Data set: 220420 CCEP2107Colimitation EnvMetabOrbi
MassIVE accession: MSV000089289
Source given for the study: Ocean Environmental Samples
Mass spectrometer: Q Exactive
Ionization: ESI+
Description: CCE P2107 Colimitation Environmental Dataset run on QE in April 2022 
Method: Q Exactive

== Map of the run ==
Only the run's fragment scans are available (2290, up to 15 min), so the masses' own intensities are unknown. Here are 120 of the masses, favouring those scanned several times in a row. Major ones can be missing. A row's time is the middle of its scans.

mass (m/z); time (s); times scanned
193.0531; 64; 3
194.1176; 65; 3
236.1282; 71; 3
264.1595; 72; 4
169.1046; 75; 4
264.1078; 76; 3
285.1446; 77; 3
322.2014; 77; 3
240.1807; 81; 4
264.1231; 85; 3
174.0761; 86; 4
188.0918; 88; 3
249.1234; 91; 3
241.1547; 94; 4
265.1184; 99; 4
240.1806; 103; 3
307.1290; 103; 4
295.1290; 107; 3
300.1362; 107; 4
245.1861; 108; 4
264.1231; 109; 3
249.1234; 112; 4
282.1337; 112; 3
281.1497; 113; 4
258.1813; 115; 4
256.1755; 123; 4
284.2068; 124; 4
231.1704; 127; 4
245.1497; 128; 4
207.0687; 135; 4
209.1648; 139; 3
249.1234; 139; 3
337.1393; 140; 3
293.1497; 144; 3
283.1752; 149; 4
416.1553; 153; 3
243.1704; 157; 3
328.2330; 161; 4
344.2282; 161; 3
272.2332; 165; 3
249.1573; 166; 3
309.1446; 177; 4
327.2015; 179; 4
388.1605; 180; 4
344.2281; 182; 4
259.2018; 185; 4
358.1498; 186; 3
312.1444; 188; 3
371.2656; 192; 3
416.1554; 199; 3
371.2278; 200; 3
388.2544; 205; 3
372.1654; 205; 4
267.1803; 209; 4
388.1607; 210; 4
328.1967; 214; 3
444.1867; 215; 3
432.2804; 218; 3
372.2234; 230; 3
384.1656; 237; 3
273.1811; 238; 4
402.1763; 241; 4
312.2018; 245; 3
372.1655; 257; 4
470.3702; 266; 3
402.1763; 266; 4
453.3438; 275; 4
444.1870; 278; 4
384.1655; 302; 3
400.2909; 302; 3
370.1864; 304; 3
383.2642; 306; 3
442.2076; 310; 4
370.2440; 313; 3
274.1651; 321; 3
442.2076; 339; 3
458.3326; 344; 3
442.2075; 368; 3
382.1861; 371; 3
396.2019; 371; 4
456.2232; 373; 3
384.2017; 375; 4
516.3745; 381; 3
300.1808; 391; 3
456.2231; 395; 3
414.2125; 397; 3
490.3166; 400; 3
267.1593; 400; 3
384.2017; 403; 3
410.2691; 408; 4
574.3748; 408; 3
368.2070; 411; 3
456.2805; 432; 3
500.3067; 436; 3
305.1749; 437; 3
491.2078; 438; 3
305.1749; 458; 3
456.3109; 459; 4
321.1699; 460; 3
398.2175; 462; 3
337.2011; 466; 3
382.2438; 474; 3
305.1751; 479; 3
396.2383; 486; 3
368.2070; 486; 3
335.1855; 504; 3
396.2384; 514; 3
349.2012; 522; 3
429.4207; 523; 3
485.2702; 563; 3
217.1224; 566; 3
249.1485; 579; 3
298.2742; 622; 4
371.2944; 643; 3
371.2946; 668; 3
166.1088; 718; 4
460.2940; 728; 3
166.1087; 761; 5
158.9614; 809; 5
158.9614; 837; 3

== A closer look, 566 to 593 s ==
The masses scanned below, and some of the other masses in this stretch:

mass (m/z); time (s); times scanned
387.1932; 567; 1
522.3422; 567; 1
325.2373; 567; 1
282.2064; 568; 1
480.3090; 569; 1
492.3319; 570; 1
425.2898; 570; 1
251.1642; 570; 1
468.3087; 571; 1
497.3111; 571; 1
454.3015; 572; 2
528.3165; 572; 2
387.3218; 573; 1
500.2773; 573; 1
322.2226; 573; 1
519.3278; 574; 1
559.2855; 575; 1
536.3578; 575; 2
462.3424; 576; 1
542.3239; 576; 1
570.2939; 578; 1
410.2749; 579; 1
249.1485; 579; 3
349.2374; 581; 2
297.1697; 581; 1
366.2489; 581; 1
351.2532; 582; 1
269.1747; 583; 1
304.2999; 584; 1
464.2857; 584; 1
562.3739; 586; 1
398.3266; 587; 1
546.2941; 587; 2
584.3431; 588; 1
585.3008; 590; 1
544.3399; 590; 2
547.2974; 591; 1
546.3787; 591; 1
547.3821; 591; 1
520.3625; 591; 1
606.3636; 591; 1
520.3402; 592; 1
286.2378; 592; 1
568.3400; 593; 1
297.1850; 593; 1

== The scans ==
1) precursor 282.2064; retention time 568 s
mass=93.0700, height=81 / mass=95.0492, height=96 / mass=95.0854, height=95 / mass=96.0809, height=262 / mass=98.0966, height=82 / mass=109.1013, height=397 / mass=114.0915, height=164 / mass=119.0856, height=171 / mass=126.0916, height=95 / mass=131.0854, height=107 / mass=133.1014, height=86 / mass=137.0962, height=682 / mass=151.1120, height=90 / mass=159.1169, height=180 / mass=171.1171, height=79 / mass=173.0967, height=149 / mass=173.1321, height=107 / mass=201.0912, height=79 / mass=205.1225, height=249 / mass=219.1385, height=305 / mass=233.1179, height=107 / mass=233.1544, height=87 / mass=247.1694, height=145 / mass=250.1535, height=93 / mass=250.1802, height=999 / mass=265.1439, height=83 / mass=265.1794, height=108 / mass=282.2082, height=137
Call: Ion formula probably C16H28NO3+. (p = 0.79).
Peak assignments:
  m/z 93.0700 C7H9+
  m/z 95.0492 C6H7O+
  m/z 95.0854 C7H11+
  m/z 96.0809 C6H10N+
  m/z 98.0966 C6H12N+
  m/z 109.1013 C8H13+
  m/z 114.0915 C6H12NO+
  m/z 119.0856 C9H11+
  m/z 126.0916 C7H12NO+
  m/z 131.0854 C10H11+
  m/z 133.1014 C10H13+
  m/z 137.0962 C9H13O+
  m/z 151.1120 C10H15O+
  m/z 171.1171 C13H15+
  m/z 173.1321 C13H17+
  m/z 205.1225 C13H17O2+
  m/z 219.1385 C14H19O2+
  m/z 233.1544 C15H21O2+
  m/z 247.1694 C16H23O2+
  m/z 250.1802 C15H24NO2+
  m/z 265.1794 C16H25O3+
  m/z 282.2082 C16H28NO3+ (precursor)

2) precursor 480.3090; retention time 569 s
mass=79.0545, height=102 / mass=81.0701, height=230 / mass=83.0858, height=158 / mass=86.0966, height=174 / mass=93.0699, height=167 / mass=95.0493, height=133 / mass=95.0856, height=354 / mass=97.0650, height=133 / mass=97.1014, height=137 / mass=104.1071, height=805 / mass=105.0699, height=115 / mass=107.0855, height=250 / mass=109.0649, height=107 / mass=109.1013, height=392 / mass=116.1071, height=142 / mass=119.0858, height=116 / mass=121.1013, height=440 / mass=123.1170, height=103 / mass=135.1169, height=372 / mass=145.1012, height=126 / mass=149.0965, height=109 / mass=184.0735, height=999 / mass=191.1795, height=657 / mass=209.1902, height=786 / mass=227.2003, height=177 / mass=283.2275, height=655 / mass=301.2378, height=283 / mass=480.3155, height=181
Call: LPC 15:1, C23H46NO7P, [M+H]+; lysophosphatidylcholine by its class-specific fragments. Double-bond position and branching are not determined.
Peak assignments:
  m/z 79.0545 C6H7+
  m/z 81.0701 C6H9+
  m/z 83.0858 C6H11+
  m/z 86.0966 C5H12N+
  m/z 93.0699 C7H9+
  m/z 95.0493 C6H7O+
  m/z 95.0856 C7H11+
  m/z 97.0650 C6H9O+
  m/z 97.1014 C7H13+
  m/z 104.1071 C5H14NO+
  m/z 105.0699 C8H9+
  m/z 107.0855 C8H11+
  m/z 109.0649 C7H9O+
  m/z 109.1013 C8H13+
  m/z 116.1071 C6H14NO+
  m/z 119.0858 C9H11+
  m/z 121.1013 C9H13+
  m/z 123.1170 C9H15+
  m/z 135.1169 C10H15+
  m/z 145.1012 C11H13+
  m/z 149.0965 C10H13O+
  m/z 184.0735 C5H15NO4P+
  m/z 191.1795 C14H23+
  m/z 209.1902 C14H25O+
  m/z 227.2003 C14H27O2+
  m/z 283.2275 C17H31O3+
  m/z 301.2378 C17H33O4+

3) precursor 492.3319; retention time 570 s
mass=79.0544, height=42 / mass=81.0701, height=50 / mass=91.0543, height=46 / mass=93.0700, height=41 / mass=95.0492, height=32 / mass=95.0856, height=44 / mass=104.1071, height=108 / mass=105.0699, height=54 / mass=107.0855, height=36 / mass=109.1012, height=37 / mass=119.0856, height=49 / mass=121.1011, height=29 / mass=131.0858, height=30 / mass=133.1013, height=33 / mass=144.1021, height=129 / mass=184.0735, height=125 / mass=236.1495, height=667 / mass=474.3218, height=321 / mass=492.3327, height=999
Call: Lipid: LDGTS 18:5 (C28H45NO6, [M+H]+).
Peak assignments:
  m/z 79.0544 C6H7+
  m/z 81.0701 C6H9+
  m/z 91.0543 C7H7+
  m/z 93.0700 C7H9+
  m/z 95.0492 C6H7O+
  m/z 95.0856 C7H11+
  m/z 105.0699 C8H9+
  m/z 107.0855 C8H11+
  m/z 109.1012 C8H13+
  m/z 119.0856 C9H11+
  m/z 121.1011 C9H13+
  m/z 131.0858 C10H11+
  m/z 133.1013 C10H13+
  m/z 144.1021 C7H14NO2+
  m/z 236.1495 C10H22NO5+
  m/z 474.3218 C28H44NO5+
  m/z 492.3327 C28H46NO6+ (precursor)

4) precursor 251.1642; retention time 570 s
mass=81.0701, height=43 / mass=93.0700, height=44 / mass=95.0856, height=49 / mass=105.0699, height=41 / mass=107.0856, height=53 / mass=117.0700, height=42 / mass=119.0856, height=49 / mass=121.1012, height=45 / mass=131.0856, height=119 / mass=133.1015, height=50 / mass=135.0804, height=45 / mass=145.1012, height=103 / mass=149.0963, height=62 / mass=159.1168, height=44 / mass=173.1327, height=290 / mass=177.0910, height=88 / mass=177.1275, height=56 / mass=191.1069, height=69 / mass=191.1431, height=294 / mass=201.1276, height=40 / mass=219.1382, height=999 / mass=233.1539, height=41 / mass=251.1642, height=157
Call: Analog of Methyl jasmonate (CCC=CCC1C(=O)CCC1CC(=O)OC); mass difference +26.0157, +C2H2. Ion C15H23O3+, neutral C15H22O3. Reads as C2H2 more (two carbons and a double bond). Treat the relationship as a lead only.
Peak assignments:
  m/z 81.0701 C6H9+
  m/z 93.0700 C7H9+
  m/z 95.0856 C7H11+
  m/z 105.0699 C8H9+
  m/z 107.0856 C8H11+
  m/z 117.0700 C9H9+
  m/z 119.0856 C9H11+
  m/z 121.1012 C9H13+
  m/z 131.0856 C10H11+
  m/z 133.1015 C10H13+
  m/z 135.0804 C9H11O+
  m/z 145.1012 C11H13+
  m/z 149.0963 C10H13O+
  m/z 159.1168 C12H15+
  m/z 173.1327 C13H17+
  m/z 177.0910 C11H13O2+
  m/z 177.1275 C12H17O+
  m/z 191.1069 C12H15O2+
  m/z 191.1431 C13H19O+
  m/z 201.1276 C14H17O+
  m/z 219.1382 C14H19O2+
  m/z 233.1539 C15H21O2+
  m/z 251.1642 C15H23O3+ (precursor)

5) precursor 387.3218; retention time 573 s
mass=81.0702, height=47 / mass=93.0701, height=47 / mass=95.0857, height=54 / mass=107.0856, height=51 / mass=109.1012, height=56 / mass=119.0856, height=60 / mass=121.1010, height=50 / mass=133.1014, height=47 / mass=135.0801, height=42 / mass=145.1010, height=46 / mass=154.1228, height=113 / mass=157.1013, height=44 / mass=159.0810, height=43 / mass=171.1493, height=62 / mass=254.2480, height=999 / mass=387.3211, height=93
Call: Ion formula probably C21H43N2O4+. The call may need more than this one scan. (p = 0.62).
Peak assignments:
  m/z 81.0702 C6H9+
  m/z 93.0701 C7H9+
  m/z 95.0857 C7H11+
  m/z 107.0856 C8H11+
  m/z 109.1012 C8H13+
  m/z 119.0856 C9H11+
  m/z 121.1010 C9H13+
  m/z 133.1014 C10H13+
  m/z 135.0801 C9H11O+
  m/z 145.1010 C11H13+
  m/z 154.1228 C9H16NO+
  m/z 157.1013 C12H13+
  m/z 159.0810 C11H11O+
  m/z 171.1493 C9H19N2O+
  m/z 254.2480 C16H32NO+
  m/z 387.3211 C21H43N2O4+ (precursor)
Possible structures for C21H42N2O4 [M+H]+ (probability):
  10% 3-hydroxyhexadecanoyl ornithine, CCCCCCCCCCCCCC(O)CC(=O)NC(CCCN)C(=O)O
  90% none of these

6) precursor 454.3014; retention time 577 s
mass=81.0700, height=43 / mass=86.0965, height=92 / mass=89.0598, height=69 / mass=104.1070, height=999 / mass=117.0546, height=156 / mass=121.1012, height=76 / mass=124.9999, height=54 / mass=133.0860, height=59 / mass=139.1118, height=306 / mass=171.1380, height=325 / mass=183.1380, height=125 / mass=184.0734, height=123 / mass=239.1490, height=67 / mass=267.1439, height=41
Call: The ion is C21H44NO9+. A better scan would help confirm this. (p = 0.91).
Peak assignments:
  m/z 81.0700 C6H9+
  m/z 89.0598 C4H9O2+
  m/z 117.0546 C5H9O3+
  m/z 121.1012 C9H13+
  m/z 133.0860 C6H13O3+
  m/z 139.1118 C9H15O+
  m/z 171.1380 C10H19O2+
  m/z 183.1380 C11H19O2+
  m/z 239.1490 C10H23O6+
  m/z 267.1439 C11H23O7+

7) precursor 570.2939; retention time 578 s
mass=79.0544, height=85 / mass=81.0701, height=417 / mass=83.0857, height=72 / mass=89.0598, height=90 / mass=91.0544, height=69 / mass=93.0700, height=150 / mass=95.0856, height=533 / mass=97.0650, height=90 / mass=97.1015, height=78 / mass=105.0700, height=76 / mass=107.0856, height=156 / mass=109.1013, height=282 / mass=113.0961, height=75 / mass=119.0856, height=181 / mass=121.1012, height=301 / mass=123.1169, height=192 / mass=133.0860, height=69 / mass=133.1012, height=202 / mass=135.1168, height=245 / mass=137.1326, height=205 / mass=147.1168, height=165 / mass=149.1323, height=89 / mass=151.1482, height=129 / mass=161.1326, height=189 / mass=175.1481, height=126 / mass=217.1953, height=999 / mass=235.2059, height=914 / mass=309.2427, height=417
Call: Ion C25H48NO11S+, likely [M+NH4]+ of C25H44O11S; structure open. (p = 0.87).
Peak assignments:
  m/z 79.0544 C6H7+
  m/z 81.0701 C6H9+
  m/z 83.0857 C6H11+
  m/z 89.0598 C4H9O2+
  m/z 91.0544 C7H7+
  m/z 93.0700 C7H9+
  m/z 95.0856 C7H11+
  m/z 97.0650 C6H9O+
  m/z 97.1015 C7H13+
  m/z 105.0700 C8H9+
  m/z 107.0856 C8H11+
  m/z 109.1013 C8H13+
  m/z 113.0961 C7H13O+
  m/z 119.0856 C9H11+
  m/z 121.1012 C9H13+
  m/z 123.1169 C9H15+
  m/z 133.0860 C6H13O3+
  m/z 133.1012 C10H13+
  m/z 135.1168 C10H15+
  m/z 137.1326 C10H17+
  m/z 147.1168 C11H15+
  m/z 149.1323 C11H17+
  m/z 151.1482 C11H19+
  m/z 161.1326 C12H17+
  m/z 175.1481 C13H19+
  m/z 217.1953 C16H25+
  m/z 235.2059 C16H27O+
  m/z 309.2427 C19H33O3+

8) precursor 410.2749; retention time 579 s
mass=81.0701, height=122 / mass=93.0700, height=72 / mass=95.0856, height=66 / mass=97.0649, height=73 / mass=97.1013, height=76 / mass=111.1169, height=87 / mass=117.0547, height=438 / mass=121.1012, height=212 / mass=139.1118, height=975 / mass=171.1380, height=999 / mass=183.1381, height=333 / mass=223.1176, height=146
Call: Ion C19H40NO8+, likely [M+NH4]+ of C19H36O8; structure open. (p = 0.97).
Peak assignments:
  m/z 81.0701 C6H9+
  m/z 93.0700 C7H9+
  m/z 95.0856 C7H11+
  m/z 97.0649 C6H9O+
  m/z 97.1013 C7H13+
  m/z 111.1169 C8H15+
  m/z 117.0547 C5H9O3+
  m/z 121.1012 C9H13+
  m/z 139.1118 C9H15O+
  m/z 171.1380 C10H19O2+
  m/z 183.1381 C11H19O2+
  m/z 223.1176 C9H19O6+

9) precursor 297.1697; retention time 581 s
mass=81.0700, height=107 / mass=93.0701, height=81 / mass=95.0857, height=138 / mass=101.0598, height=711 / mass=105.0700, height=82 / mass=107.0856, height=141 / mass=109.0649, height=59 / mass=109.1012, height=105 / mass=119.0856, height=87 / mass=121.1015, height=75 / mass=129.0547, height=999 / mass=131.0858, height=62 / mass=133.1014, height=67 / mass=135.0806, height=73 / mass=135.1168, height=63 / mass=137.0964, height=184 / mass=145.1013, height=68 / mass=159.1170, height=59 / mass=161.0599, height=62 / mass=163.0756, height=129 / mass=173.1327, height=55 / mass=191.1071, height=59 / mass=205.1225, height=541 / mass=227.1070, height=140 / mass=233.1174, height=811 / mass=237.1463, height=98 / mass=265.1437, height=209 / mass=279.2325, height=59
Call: Ion C16H25O5+, likely [M+H]+ of C16H24O5; structure open. (p = 0.91).
Peak assignments:
  m/z 81.0700 C6H9+
  m/z 93.0701 C7H9+
  m/z 95.0857 C7H11+
  m/z 101.0598 C5H9O2+
  m/z 105.0700 C8H9+
  m/z 107.0856 C8H11+
  m/z 109.0649 C7H9O+
  m/z 109.1012 C8H13+
  m/z 119.0856 C9H11+
  m/z 121.1015 C9H13+
  m/z 129.0547 C6H9O3+
  m/z 131.0858 C10H11+
  m/z 133.1014 C10H13+
  m/z 135.0806 C9H11O+
  m/z 135.1168 C10H15+
  m/z 137.0964 C9H13O+
  m/z 145.1013 C11H13+
  m/z 159.1170 C12H15+
  m/z 161.0599 C10H9O2+
  m/z 163.0756 C10H11O2+
  m/z 173.1327 C13H17+
  m/z 191.1071 C12H15O2+
  m/z 205.1225 C13H17O2+
  m/z 227.1070 C15H15O2+
  m/z 233.1174 C14H17O3+
  m/z 265.1437 C15H21O4+

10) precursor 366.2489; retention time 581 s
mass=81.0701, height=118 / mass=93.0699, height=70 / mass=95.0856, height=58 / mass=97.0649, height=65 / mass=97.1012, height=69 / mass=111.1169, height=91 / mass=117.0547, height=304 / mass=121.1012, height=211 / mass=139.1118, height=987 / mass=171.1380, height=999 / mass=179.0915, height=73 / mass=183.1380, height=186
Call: Ion C17H36NO7+, likely [M+NH4]+ of C17H32O7; structure open. (p = 0.99).
Peak assignments:
  m/z 81.0701 C6H9+
  m/z 93.0699 C7H9+
  m/z 95.0856 C7H11+
  m/z 97.0649 C6H9O+
  m/z 97.1012 C7H13+
  m/z 111.1169 C8H15+
  m/z 117.0547 C5H9O3+
  m/z 121.1012 C9H13+
  m/z 139.1118 C9H15O+
  m/z 171.1380 C10H19O2+
  m/z 179.0915 C7H15O5+
  m/z 183.1380 C11H19O2+

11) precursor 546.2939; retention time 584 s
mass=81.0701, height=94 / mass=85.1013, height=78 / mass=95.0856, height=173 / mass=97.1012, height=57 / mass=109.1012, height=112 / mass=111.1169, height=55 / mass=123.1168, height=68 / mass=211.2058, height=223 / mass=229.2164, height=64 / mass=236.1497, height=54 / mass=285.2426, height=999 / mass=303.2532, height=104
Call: A weak lead: SQMG 14:0, C23H44O11S, [M+NH4]+. (p = 0.66).
Peak assignments:
  m/z 81.0701 C6H9+
  m/z 85.1013 C6H13+
  m/z 95.0856 C7H11+
  m/z 97.1012 C7H13+
  m/z 109.1012 C8H13+
  m/z 111.1169 C8H15+
  m/z 123.1168 C9H15+
  m/z 211.2058 C14H27O+
  m/z 229.2164 C14H29O2+
  m/z 236.1497 C10H22NO5+
  m/z 285.2426 C17H33O3+
  m/z 303.2532 C17H35O4+

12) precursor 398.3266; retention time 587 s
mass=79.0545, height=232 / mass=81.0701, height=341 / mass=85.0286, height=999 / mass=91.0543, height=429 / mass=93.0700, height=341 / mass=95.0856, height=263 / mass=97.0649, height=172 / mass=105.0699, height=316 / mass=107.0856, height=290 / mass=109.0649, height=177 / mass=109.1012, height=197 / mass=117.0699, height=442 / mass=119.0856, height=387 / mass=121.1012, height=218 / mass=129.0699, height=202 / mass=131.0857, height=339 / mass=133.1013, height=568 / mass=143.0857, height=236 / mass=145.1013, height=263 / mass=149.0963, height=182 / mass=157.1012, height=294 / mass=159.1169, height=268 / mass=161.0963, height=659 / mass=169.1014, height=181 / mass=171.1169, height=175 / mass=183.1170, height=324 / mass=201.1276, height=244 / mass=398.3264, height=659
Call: Ion formula probably C23H44NO4+. (p = 0.57).
Peak assignments:
  m/z 79.0545 C6H7+
  m/z 81.0701 C6H9+
  m/z 85.0286 C4H5O2+
  m/z 91.0543 C7H7+
  m/z 93.0700 C7H9+
  m/z 95.0856 C7H11+
  m/z 97.0649 C6H9O+
  m/z 105.0699 C8H9+
  m/z 107.0856 C8H11+
  m/z 109.0649 C7H9O+
  m/z 109.1012 C8H13+
  m/z 117.0699 C9H9+
  m/z 119.0856 C9H11+
  m/z 121.1012 C9H13+
  m/z 129.0699 C10H9+
  m/z 131.0857 C10H11+
  m/z 133.1013 C10H13+
  m/z 143.0857 C11H11+
  m/z 145.1013 C11H13+
  m/z 149.0963 C10H13O+
  m/z 157.1012 C12H13+
  m/z 159.1169 C12H15+
  m/z 161.0963 C11H13O+
  m/z 169.1014 C13H13+
  m/z 171.1169 C13H15+
  m/z 183.1170 C14H15+
  m/z 201.1276 C14H17O+
  m/z 398.3264 C23H44NO4+ (precursor)

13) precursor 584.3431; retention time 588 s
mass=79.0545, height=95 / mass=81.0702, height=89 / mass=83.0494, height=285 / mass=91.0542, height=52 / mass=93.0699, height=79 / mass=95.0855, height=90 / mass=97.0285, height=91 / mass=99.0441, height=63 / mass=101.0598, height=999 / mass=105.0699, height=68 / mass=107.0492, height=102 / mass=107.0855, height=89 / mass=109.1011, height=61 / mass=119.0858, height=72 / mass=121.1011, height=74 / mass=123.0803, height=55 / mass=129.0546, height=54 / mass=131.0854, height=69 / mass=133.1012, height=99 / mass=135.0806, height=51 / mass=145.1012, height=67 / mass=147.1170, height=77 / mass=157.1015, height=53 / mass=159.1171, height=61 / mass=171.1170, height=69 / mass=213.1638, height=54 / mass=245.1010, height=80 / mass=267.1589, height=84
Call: Ion formula probably C30H50NO10+. (p = 0.81).
Peak assignments:
  m/z 79.0545 C6H7+
  m/z 81.0702 C6H9+
  m/z 83.0494 C5H7O+
  m/z 91.0542 C7H7+
  m/z 93.0699 C7H9+
  m/z 95.0855 C7H11+
  m/z 97.0285 C5H5O2+
  m/z 99.0441 C5H7O2+
  m/z 101.0598 C5H9O2+
  m/z 105.0699 C8H9+
  m/z 107.0492 C7H7O+
  m/z 107.0855 C8H11+
  m/z 109.1011 C8H13+
  m/z 119.0858 C9H11+
  m/z 121.1011 C9H13+
  m/z 123.0803 C8H11O+
  m/z 129.0546 C6H9O3+
  m/z 131.0854 C10H11+
  m/z 133.1012 C10H13+
  m/z 135.0806 C9H11O+
  m/z 145.1012 C11H13+
  m/z 147.1170 C11H15+
  m/z 157.1015 C12H13+
  m/z 159.1171 C12H15+
  m/z 171.1170 C13H15+
  m/z 213.1638 C16H21+
  m/z 267.1589 C15H23O4+

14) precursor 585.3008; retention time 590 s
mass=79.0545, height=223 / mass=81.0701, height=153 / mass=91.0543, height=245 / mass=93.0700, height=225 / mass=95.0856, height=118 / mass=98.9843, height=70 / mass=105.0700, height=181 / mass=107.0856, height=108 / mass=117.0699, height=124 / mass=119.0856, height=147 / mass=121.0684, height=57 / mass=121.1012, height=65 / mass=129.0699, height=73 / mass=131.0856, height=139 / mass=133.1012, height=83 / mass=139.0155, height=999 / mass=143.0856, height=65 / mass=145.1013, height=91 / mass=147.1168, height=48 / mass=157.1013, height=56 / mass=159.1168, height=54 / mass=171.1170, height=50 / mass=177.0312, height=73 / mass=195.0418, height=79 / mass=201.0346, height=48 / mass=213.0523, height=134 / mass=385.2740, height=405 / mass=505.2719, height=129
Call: Fragments with one fitting formula: 171.1170 C13H15+, 159.1168 C12H15+, 157.1013 C12H13+, 145.1013 C11H13+, 143.0856 C11H11+, 133.1012 C10H13+, 131.0856 C10H11+, 129.0699 C10H9+, 121.1012 C9H13+, 119.0856 C9H11+, 117.0699 C9H9+, 107.0856 C8H11+, 105.0700 C8H9+, 95.0856 C7H11+, 93.0700 C7H9+, 91.0543 C7H7+, 81.0701 C6H9+, 79.0545 C6H7+. Often a marker: 91.0543 (benzyl or tropylium); isomers are possible.

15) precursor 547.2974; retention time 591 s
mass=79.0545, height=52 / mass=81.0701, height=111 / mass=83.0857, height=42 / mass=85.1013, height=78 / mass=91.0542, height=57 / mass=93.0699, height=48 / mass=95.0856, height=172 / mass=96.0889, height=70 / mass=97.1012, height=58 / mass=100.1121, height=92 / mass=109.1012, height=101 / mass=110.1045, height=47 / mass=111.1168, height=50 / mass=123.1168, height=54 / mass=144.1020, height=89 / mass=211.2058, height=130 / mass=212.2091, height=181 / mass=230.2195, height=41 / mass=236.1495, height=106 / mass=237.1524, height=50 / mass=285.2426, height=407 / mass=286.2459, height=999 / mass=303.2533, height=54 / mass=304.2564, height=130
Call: The ion is C23H48NO11S+. The selected precursor is its M+1 isotope peak.

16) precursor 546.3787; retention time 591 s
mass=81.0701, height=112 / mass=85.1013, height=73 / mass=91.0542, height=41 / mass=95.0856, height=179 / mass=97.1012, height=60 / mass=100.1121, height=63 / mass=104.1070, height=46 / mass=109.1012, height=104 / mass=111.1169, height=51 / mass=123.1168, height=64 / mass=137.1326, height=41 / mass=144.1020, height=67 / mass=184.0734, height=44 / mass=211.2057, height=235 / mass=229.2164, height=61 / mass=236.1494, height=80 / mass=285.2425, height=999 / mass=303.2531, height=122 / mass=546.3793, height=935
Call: The ion is C32H52NO6+. A better scan would help confirm this. (p = 0.95).
Peak assignments:
  m/z 81.0701 C6H9+
  m/z 85.1013 C6H13+
  m/z 91.0542 C7H7+
  m/z 95.0856 C7H11+
  m/z 97.1012 C7H13+
  m/z 100.1121 C6H14N+
  m/z 104.1070 C5H14NO+
  m/z 109.1012 C8H13+
  m/z 111.1169 C8H15+
  m/z 123.1168 C9H15+
  m/z 137.1326 C10H17+
  m/z 144.1020 C7H14NO2+
  m/z 211.2057 C14H27O+
  m/z 229.2164 C14H29O2+
  m/z 236.1494 C10H22NO5+
  m/z 285.2425 C17H33O3+
  m/z 303.2531 C17H35O4+
  m/z 546.3793 C32H52NO6+ (precursor)

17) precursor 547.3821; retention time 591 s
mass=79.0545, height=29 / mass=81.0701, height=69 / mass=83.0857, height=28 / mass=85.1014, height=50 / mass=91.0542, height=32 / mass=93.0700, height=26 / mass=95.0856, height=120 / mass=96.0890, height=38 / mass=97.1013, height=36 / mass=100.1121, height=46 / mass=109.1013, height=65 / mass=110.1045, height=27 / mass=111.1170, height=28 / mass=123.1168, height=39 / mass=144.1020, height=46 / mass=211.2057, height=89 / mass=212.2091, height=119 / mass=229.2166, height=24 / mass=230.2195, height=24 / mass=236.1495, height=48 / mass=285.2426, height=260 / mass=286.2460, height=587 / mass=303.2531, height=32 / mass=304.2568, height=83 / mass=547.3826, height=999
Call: The ion is C32H52NO6+. The selected precursor is its M+1 isotope peak.

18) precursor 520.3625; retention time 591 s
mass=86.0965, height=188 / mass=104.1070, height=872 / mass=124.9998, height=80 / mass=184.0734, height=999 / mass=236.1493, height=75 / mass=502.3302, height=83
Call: Formula candidates: C30H50NO6+, score 0.43. Fragments with one fitting formula: 104.1070 C5H14NO+, 86.0965 C5H12N+. Often a marker: 104.1070 (choline); isomers are possible.

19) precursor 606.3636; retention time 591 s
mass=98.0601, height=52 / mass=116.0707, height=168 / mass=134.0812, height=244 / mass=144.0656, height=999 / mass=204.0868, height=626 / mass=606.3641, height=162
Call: Formula candidates: C33H52NO9+, score 0.81. Fragments with one fitting formula: 144.0656 C6H10NO3+, 134.0812 C5H12NO3+, 116.0707 C5H10NO2+, 98.0601 C5H8NO+.

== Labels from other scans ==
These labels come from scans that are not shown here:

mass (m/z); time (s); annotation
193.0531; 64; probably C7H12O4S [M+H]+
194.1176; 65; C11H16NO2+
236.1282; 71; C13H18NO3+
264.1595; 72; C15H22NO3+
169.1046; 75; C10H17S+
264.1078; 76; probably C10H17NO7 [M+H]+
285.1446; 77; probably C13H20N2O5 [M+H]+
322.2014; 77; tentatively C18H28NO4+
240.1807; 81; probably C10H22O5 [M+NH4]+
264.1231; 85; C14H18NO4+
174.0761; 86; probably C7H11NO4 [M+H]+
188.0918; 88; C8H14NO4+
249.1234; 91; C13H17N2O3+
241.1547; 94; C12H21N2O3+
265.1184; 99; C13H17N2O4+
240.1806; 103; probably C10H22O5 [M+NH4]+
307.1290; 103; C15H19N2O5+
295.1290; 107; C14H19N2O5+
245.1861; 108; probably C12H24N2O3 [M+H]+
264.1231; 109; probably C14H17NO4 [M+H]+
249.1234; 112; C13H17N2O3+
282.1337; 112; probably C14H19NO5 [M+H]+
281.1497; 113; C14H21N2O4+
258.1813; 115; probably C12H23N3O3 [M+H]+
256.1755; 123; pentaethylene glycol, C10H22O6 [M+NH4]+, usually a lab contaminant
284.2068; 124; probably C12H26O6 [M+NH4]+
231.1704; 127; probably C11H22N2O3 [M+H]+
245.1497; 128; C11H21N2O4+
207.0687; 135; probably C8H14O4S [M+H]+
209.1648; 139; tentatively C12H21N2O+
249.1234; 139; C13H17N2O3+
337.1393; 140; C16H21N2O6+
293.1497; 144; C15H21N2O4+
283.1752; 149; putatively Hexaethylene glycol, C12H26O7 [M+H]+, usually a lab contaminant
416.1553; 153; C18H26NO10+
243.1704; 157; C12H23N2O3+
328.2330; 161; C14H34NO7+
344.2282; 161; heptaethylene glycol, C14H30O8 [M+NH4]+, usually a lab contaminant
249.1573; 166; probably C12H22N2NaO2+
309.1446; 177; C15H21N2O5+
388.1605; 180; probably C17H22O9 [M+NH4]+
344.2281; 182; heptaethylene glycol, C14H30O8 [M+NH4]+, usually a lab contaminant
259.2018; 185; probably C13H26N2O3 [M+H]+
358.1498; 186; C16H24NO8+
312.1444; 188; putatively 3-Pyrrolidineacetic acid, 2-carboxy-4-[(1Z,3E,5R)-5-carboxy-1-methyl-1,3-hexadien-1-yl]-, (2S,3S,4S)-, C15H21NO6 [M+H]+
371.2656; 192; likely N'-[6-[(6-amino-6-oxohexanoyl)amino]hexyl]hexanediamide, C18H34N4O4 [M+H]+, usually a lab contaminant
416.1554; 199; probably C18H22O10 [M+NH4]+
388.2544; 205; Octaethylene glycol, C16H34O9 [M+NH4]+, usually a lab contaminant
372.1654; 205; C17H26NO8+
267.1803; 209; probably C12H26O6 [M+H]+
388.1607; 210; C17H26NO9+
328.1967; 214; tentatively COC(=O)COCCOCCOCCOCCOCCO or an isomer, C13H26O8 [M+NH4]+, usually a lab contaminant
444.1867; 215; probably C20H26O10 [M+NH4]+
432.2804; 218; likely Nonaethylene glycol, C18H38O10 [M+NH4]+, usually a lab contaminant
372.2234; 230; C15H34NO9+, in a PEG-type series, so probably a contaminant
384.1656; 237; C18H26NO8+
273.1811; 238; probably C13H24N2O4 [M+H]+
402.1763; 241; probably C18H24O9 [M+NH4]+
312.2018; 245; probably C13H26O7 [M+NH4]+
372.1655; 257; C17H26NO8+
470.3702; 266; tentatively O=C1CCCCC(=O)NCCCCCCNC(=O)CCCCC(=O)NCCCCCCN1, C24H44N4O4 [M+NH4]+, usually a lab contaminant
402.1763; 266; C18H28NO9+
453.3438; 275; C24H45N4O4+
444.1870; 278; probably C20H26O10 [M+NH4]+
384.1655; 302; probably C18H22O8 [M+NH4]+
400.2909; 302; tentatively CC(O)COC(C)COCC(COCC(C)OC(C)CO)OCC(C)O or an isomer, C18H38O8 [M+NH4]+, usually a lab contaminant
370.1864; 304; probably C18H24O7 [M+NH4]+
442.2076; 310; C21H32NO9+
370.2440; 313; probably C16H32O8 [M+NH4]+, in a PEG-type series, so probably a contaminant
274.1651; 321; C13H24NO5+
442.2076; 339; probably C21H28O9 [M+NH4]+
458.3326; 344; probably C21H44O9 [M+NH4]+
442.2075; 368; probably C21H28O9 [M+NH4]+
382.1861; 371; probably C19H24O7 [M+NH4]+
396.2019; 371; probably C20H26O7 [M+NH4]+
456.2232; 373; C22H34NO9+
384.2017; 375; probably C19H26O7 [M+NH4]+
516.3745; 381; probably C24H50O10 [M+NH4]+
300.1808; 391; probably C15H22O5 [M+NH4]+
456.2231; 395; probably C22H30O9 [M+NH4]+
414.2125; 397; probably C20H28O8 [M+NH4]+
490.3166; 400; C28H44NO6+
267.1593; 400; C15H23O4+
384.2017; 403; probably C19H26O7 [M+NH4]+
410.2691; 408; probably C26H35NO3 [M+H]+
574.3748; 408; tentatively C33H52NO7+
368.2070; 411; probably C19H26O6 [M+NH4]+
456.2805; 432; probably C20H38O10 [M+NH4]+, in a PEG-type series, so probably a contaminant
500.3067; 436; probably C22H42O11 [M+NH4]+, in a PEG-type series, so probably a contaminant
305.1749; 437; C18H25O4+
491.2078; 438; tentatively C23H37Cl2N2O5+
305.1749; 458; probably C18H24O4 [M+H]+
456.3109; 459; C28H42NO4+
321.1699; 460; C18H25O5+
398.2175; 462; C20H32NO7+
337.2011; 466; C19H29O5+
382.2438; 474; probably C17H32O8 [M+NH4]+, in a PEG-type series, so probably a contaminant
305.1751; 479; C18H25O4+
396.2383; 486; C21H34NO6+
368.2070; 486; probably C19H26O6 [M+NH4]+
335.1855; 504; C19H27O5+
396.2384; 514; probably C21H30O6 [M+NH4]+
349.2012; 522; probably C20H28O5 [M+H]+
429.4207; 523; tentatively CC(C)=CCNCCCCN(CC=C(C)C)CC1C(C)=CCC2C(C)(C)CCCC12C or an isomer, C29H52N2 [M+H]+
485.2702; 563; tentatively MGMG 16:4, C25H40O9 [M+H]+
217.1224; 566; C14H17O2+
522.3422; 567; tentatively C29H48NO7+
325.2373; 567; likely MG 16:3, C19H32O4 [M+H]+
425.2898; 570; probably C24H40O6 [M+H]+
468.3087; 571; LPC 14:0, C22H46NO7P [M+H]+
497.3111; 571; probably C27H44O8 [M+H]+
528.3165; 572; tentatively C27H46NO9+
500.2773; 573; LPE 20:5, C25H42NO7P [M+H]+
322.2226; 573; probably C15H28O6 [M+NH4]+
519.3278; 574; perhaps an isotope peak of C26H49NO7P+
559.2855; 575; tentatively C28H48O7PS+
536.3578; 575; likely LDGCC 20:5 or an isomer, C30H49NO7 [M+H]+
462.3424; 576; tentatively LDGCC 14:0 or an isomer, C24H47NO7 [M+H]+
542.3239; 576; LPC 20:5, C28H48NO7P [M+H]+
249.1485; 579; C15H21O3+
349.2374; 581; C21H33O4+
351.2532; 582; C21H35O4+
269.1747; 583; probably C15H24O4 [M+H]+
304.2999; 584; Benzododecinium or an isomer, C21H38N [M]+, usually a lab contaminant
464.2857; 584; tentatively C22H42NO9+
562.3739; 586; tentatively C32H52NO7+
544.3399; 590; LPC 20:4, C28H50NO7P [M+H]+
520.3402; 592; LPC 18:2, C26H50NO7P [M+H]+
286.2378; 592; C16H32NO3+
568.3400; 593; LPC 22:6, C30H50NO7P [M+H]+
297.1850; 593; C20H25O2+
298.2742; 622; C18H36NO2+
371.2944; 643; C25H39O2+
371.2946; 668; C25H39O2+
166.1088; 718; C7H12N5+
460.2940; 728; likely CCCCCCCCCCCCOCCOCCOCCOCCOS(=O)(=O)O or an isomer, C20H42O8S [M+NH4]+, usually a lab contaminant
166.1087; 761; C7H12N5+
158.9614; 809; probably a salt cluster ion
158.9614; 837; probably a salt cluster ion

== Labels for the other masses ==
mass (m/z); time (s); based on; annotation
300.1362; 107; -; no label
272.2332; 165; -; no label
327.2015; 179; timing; probably [M+H]+ of the molecule that gives 344.2281 (heptaethylene glycol), usually a lab contaminant
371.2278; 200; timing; probably [M+H]+ of the molecule that gives 388.2544 (Octaethylene glycol), usually a lab contaminant
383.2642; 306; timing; probably [M+H]+ of the molecule that gives 400.2909 (tentatively CC(O)COC(C)COCC(COCC(C)OC(C)CO)OCC(C)O or an isomer), usually a lab contaminant
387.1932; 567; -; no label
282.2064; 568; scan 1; tentatively C16H28NO3+
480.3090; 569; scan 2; LPC 15:1, C23H46NO7P [M+H]+
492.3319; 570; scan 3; LDGTS 18:5, C28H45NO6 [M+H]+
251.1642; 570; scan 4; C15H23O3+
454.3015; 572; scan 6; probably C21H44NO9+
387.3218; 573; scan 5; tentatively C21H43N2O4+
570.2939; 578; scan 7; probably C25H44O11S [M+NH4]+
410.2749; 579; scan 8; probably C19H36O8 [M+NH4]+
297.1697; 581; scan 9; probably C16H24O5 [M+H]+
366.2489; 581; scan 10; probably C17H32O7 [M+NH4]+
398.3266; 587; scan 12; tentatively C23H44NO4+
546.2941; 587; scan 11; tentatively SQMG 14:0, C23H44O11S [M+NH4]+
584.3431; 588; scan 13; tentatively C30H50NO10+
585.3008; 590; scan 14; no label
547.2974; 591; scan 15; perhaps an isotope peak of C23H48NO11S+
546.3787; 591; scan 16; probably C32H52NO6+
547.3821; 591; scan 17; perhaps an isotope peak of C32H52NO6+
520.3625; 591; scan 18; no label
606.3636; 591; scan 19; no label

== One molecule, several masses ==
- At 182 s, 2 masses probably come from one molecule, heptaethylene glycol (C14H30O8), usually a lab contaminant: 344.2281 [M+NH4]+ and 327.2015 [M+H]+.
- At 205 s, 2 masses probably come from one molecule, Octaethylene glycol (C16H34O9), usually a lab contaminant: 388.2544 [M+NH4]+ and 371.2278 [M+H]+.
- At 302 s, 2 masses probably come from one molecule, tentatively CC(O)COC(C)COCC(COCC(C)OC(C)CO)OCC(C)O or an isomer (C18H38O8), usually a lab contaminant: 400.2909 [M+NH4]+ and 383.2642 [M+H]+.